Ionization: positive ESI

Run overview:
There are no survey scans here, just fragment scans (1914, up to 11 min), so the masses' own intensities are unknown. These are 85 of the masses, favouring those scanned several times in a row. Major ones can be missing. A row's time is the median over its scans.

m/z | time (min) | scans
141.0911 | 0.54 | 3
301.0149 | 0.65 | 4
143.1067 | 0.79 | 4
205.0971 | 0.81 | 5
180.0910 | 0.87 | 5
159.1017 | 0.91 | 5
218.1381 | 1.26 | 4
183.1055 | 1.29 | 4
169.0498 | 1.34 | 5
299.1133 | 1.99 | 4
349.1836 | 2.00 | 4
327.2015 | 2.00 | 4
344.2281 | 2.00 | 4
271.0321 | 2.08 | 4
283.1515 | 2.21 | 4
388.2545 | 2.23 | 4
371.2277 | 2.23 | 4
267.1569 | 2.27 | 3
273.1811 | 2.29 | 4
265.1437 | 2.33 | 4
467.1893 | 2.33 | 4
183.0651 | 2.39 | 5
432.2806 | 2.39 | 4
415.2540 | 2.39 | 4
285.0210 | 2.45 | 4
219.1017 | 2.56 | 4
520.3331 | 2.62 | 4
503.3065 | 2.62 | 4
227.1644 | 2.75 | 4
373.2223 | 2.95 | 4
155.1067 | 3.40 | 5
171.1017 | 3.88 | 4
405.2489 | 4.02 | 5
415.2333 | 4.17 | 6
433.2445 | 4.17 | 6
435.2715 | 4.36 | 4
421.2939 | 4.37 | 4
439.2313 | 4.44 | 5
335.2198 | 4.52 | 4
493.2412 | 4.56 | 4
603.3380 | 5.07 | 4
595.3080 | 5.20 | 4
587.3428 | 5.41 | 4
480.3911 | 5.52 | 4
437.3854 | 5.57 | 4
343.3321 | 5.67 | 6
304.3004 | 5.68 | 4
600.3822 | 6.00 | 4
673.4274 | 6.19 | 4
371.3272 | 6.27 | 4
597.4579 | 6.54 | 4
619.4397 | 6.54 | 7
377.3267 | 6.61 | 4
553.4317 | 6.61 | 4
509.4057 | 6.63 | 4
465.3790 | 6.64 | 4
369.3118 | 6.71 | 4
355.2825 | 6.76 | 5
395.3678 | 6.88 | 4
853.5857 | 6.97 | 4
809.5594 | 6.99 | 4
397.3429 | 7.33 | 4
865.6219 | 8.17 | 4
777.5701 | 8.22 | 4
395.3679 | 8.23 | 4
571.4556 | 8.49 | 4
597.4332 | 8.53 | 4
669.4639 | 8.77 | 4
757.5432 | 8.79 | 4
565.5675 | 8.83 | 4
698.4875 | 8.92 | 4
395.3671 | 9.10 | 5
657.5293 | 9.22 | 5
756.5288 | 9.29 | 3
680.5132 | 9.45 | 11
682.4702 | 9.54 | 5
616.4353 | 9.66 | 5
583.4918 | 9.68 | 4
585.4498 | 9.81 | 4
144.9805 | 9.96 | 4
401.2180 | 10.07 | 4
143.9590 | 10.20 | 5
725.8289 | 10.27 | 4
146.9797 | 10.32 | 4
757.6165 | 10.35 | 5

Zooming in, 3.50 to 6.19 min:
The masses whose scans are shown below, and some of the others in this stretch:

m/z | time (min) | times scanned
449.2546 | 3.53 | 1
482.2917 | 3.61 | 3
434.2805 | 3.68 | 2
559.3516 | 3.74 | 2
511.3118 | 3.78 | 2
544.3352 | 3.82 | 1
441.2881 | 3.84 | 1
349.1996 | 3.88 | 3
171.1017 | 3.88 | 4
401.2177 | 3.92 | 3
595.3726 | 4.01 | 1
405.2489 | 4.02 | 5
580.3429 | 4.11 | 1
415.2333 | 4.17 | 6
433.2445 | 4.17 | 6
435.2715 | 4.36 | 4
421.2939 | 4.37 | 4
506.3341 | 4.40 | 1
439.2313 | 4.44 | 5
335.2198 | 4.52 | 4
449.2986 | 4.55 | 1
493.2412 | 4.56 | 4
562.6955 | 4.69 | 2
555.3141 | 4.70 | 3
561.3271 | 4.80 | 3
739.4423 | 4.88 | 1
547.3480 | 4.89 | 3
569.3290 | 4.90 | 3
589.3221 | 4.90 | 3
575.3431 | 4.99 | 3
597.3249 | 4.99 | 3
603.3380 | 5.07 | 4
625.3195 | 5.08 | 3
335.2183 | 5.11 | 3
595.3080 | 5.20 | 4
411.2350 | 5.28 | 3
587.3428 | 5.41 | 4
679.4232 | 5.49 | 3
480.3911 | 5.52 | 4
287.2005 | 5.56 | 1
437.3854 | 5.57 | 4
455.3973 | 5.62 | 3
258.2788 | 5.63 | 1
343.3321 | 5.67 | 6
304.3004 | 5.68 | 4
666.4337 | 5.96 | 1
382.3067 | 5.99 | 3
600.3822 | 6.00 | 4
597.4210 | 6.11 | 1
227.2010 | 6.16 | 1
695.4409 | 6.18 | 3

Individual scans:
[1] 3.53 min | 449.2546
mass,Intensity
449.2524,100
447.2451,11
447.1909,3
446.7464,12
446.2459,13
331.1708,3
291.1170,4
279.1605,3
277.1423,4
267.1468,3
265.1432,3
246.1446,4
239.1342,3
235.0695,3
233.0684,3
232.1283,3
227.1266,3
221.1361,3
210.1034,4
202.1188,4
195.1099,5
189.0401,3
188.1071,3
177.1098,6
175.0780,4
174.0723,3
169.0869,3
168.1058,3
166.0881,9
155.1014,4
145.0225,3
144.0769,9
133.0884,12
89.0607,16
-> Ion formula probably C20H42NaO7S+. This ion alone may not settle the call.

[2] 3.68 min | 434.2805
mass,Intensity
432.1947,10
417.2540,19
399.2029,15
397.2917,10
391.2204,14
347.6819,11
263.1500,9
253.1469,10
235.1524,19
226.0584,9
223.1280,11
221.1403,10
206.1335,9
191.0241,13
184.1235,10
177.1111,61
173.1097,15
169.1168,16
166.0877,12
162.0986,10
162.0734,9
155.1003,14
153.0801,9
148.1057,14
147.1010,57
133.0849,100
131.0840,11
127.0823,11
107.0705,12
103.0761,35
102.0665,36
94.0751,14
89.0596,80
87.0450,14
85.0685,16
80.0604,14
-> Mass differences fit NH3 to 417.2540. Small ions: 107.0705 C4H11O3+, 103.0761 C5H11O2+, 89.0596 C4H9O2+. Commonly read as 89.0596 (polyethylene glycol unit), though other structures fit.

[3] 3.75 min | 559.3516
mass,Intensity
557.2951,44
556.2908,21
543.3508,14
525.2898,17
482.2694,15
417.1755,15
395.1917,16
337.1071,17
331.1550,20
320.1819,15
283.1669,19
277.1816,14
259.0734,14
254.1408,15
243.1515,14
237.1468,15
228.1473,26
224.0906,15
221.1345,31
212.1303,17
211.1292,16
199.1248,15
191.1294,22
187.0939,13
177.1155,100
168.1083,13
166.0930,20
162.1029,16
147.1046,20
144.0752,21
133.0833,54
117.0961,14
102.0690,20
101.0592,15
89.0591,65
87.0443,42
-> Ion formula probably C25H52NO12+. The selected precursor is its M+1 isotope peak.

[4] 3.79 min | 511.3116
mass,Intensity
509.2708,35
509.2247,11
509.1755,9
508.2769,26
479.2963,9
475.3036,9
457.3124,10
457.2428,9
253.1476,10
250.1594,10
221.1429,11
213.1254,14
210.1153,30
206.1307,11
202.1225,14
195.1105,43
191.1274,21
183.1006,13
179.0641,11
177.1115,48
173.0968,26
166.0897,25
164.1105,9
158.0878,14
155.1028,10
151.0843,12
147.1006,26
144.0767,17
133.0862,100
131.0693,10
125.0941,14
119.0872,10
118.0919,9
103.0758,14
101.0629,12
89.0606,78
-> Ion formula C24H47O11+; adduct and structure open. This scan alone may not settle the call.

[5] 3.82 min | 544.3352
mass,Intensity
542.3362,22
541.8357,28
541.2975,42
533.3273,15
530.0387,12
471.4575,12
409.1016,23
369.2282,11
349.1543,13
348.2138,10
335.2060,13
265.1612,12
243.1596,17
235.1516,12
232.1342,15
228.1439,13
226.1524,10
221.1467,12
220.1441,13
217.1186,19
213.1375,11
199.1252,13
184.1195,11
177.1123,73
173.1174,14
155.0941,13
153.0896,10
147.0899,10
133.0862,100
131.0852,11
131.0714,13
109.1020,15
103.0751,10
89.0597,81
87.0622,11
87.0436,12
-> Small ions: 173.1174 C9H17O3+, 131.0852 C10H11+, 89.0597 C4H9O2+, 87.0436 C4H7O2+. Commonly read as 89.0597 (polyethylene glycol unit), though other structures fit.

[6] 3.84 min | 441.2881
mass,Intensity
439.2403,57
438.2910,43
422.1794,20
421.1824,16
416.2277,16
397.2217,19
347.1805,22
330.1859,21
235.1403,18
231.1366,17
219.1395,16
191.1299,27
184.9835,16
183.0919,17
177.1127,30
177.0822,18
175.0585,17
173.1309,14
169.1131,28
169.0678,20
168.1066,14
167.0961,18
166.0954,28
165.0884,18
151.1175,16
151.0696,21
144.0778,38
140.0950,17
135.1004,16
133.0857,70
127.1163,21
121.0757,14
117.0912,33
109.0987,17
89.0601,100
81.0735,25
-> Ion formula probably C21H45O7S+.

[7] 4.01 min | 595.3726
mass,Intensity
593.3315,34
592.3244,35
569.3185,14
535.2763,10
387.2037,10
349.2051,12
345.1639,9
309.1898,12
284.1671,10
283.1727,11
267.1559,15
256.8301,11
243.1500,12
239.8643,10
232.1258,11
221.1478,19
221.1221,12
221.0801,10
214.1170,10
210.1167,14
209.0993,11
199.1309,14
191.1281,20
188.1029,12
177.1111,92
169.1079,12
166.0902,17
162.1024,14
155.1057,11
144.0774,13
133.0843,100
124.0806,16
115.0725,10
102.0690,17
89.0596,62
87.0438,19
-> Small ions: 169.1079 C7H13N4O+, 162.1024 C9H12N3+, 89.0596 C4H9O2+, 87.0438 C4H7O2+. Commonly read as 89.0596 (polyethylene glycol unit), though other structures fit.

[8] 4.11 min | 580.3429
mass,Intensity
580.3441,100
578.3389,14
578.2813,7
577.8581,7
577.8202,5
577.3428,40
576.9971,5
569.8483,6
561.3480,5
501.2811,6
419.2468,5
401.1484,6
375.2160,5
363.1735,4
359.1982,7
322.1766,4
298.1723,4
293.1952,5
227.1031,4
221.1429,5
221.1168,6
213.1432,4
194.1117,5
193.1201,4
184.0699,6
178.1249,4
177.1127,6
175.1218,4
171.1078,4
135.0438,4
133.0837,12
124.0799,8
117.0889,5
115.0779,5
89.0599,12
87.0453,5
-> Small ions: 89.0599 C4H9O2+. Commonly read as 89.0599 (polyethylene glycol unit), though other structures fit.

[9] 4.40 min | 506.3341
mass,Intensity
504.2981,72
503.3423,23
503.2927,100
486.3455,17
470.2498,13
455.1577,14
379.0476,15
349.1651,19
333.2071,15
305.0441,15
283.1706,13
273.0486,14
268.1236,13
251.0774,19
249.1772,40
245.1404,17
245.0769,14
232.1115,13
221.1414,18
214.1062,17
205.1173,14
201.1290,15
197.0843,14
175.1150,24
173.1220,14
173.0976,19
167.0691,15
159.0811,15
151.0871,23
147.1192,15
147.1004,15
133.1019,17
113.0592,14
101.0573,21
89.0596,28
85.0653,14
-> Small ions: 151.0871 C8H11N2O+, 89.0596 C4H9O2+, 85.0653 C5H9O+. Commonly read as 89.0596 (polyethylene glycol unit), though other structures fit.

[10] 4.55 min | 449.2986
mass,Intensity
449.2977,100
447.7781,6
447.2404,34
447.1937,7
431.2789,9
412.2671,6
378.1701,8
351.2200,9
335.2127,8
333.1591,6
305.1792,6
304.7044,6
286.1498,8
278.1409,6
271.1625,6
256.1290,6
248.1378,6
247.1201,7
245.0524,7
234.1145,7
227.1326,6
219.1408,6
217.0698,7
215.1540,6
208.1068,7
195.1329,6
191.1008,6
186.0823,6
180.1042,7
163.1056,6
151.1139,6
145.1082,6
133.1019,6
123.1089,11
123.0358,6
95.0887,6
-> Small ions: 145.1082 C5H13N4O+.

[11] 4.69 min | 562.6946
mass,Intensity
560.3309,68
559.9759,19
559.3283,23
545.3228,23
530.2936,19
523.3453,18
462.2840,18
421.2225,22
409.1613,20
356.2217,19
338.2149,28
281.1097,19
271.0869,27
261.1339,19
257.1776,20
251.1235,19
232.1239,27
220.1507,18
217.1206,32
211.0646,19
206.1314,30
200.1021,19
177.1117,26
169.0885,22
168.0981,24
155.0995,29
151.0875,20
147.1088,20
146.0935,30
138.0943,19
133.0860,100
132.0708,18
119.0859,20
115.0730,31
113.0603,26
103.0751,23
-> Small ions: 119.0859 C9H11+, 113.0603 C6H9O2+.

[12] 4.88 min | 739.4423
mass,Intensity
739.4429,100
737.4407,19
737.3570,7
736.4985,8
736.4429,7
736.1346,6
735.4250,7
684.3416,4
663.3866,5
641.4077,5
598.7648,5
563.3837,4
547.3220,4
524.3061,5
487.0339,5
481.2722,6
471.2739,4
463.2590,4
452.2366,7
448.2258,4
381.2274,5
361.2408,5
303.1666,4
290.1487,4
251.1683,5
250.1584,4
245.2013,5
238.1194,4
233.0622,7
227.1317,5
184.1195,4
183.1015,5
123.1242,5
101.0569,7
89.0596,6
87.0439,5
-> Small ions: 89.0596 C4H9O2+, 87.0439 C4H7O2+. Commonly read as 89.0596 (polyethylene glycol unit), though other structures fit.

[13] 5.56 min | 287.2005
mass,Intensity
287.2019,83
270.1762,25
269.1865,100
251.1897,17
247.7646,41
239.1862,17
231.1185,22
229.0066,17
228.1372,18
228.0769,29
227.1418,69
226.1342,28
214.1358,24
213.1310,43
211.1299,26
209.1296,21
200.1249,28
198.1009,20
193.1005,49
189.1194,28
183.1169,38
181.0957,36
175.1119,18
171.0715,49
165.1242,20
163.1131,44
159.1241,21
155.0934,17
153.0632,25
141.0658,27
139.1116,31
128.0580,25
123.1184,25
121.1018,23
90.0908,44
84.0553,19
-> Ion formula probably C19H27O2+.

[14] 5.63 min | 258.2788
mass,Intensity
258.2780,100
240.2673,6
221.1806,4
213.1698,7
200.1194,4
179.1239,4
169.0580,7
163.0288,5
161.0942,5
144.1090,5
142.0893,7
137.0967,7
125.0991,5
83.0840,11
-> Ion formula probably C16H36NO+. This scan alone may not settle the call.

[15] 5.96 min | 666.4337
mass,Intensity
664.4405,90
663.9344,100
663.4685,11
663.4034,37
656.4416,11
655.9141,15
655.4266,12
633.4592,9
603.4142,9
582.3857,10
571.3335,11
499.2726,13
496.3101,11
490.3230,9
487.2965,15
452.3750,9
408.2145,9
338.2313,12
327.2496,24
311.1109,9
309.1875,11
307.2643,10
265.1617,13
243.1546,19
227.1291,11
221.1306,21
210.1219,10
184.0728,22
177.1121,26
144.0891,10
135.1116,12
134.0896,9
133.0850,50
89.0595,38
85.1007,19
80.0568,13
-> Ion formula probably C33H65NO10P+.

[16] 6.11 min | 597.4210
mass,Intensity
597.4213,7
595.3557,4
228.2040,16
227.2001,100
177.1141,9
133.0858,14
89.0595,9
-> C30H61O11+; most likely C30H60O11 as [M+H]+. No structure assigned. This scan alone may not settle the call. (p = 0.74).
Annotated peaks: 89.0595 = C4H9O2+; 227.2001 = C14H27O2+; 597.4213 = C30H61O11+ (precursor)
Candidates for C30H60O11 [M+H]+, with the chance of each: CCCCCCCCCCCC(=O)OCCOCCOCCOCCOCCOCCOCCOCCOCCO 0.15; not listed 0.85

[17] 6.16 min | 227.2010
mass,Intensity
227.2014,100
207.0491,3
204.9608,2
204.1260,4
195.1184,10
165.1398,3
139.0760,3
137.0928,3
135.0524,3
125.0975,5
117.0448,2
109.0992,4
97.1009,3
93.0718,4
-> Ion formula probably C14H27O2+. The call may need more than this one scan.

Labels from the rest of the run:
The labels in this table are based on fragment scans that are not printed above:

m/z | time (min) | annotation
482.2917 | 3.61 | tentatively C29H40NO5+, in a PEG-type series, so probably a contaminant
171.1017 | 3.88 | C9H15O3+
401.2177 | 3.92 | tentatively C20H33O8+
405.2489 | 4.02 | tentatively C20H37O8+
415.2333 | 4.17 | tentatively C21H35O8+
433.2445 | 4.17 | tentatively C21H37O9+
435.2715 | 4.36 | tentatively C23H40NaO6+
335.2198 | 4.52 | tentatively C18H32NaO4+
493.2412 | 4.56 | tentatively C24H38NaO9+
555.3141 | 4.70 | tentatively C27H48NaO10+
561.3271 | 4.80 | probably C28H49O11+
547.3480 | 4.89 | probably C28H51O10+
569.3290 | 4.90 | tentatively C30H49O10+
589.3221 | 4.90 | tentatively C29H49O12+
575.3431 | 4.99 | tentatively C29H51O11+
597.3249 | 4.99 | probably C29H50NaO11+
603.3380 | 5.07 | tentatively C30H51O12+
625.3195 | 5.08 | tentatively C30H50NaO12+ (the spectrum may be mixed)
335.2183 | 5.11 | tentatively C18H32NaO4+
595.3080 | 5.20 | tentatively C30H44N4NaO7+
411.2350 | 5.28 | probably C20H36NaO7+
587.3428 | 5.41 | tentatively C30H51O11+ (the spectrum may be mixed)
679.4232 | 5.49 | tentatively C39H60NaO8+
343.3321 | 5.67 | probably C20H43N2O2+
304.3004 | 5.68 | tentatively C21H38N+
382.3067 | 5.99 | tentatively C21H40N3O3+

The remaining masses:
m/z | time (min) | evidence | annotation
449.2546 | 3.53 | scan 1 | tentatively C20H42NaO7S+
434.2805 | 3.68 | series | probably an ethoxylated polymer, one of a series with steps of C2H4O
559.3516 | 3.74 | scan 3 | perhaps an isotope peak of C25H52NO12+, in a PEG-type series, so probably a contaminant
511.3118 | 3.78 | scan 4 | probably C24H47O11+
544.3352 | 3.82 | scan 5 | not assigned
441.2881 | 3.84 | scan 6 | tentatively C21H45O7S+
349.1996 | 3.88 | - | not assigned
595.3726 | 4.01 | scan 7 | not assigned
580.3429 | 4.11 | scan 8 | not assigned
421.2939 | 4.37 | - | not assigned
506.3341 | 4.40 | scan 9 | not assigned
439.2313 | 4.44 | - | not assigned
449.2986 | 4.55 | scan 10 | not assigned
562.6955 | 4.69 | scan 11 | not assigned
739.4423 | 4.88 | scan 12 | not assigned
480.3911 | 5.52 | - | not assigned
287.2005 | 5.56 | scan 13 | tentatively C19H27O2+
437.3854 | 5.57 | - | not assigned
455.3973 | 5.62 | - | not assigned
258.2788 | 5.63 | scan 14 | tentatively C16H36NO+
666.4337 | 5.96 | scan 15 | tentatively C33H65NO10P+
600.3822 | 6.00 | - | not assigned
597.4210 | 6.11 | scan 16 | probably C30H60O11 [M+H]+
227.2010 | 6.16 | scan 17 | tentatively C14H27O2+
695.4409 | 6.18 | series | probably an ethoxylated polymer, one of a series with steps of C2H4O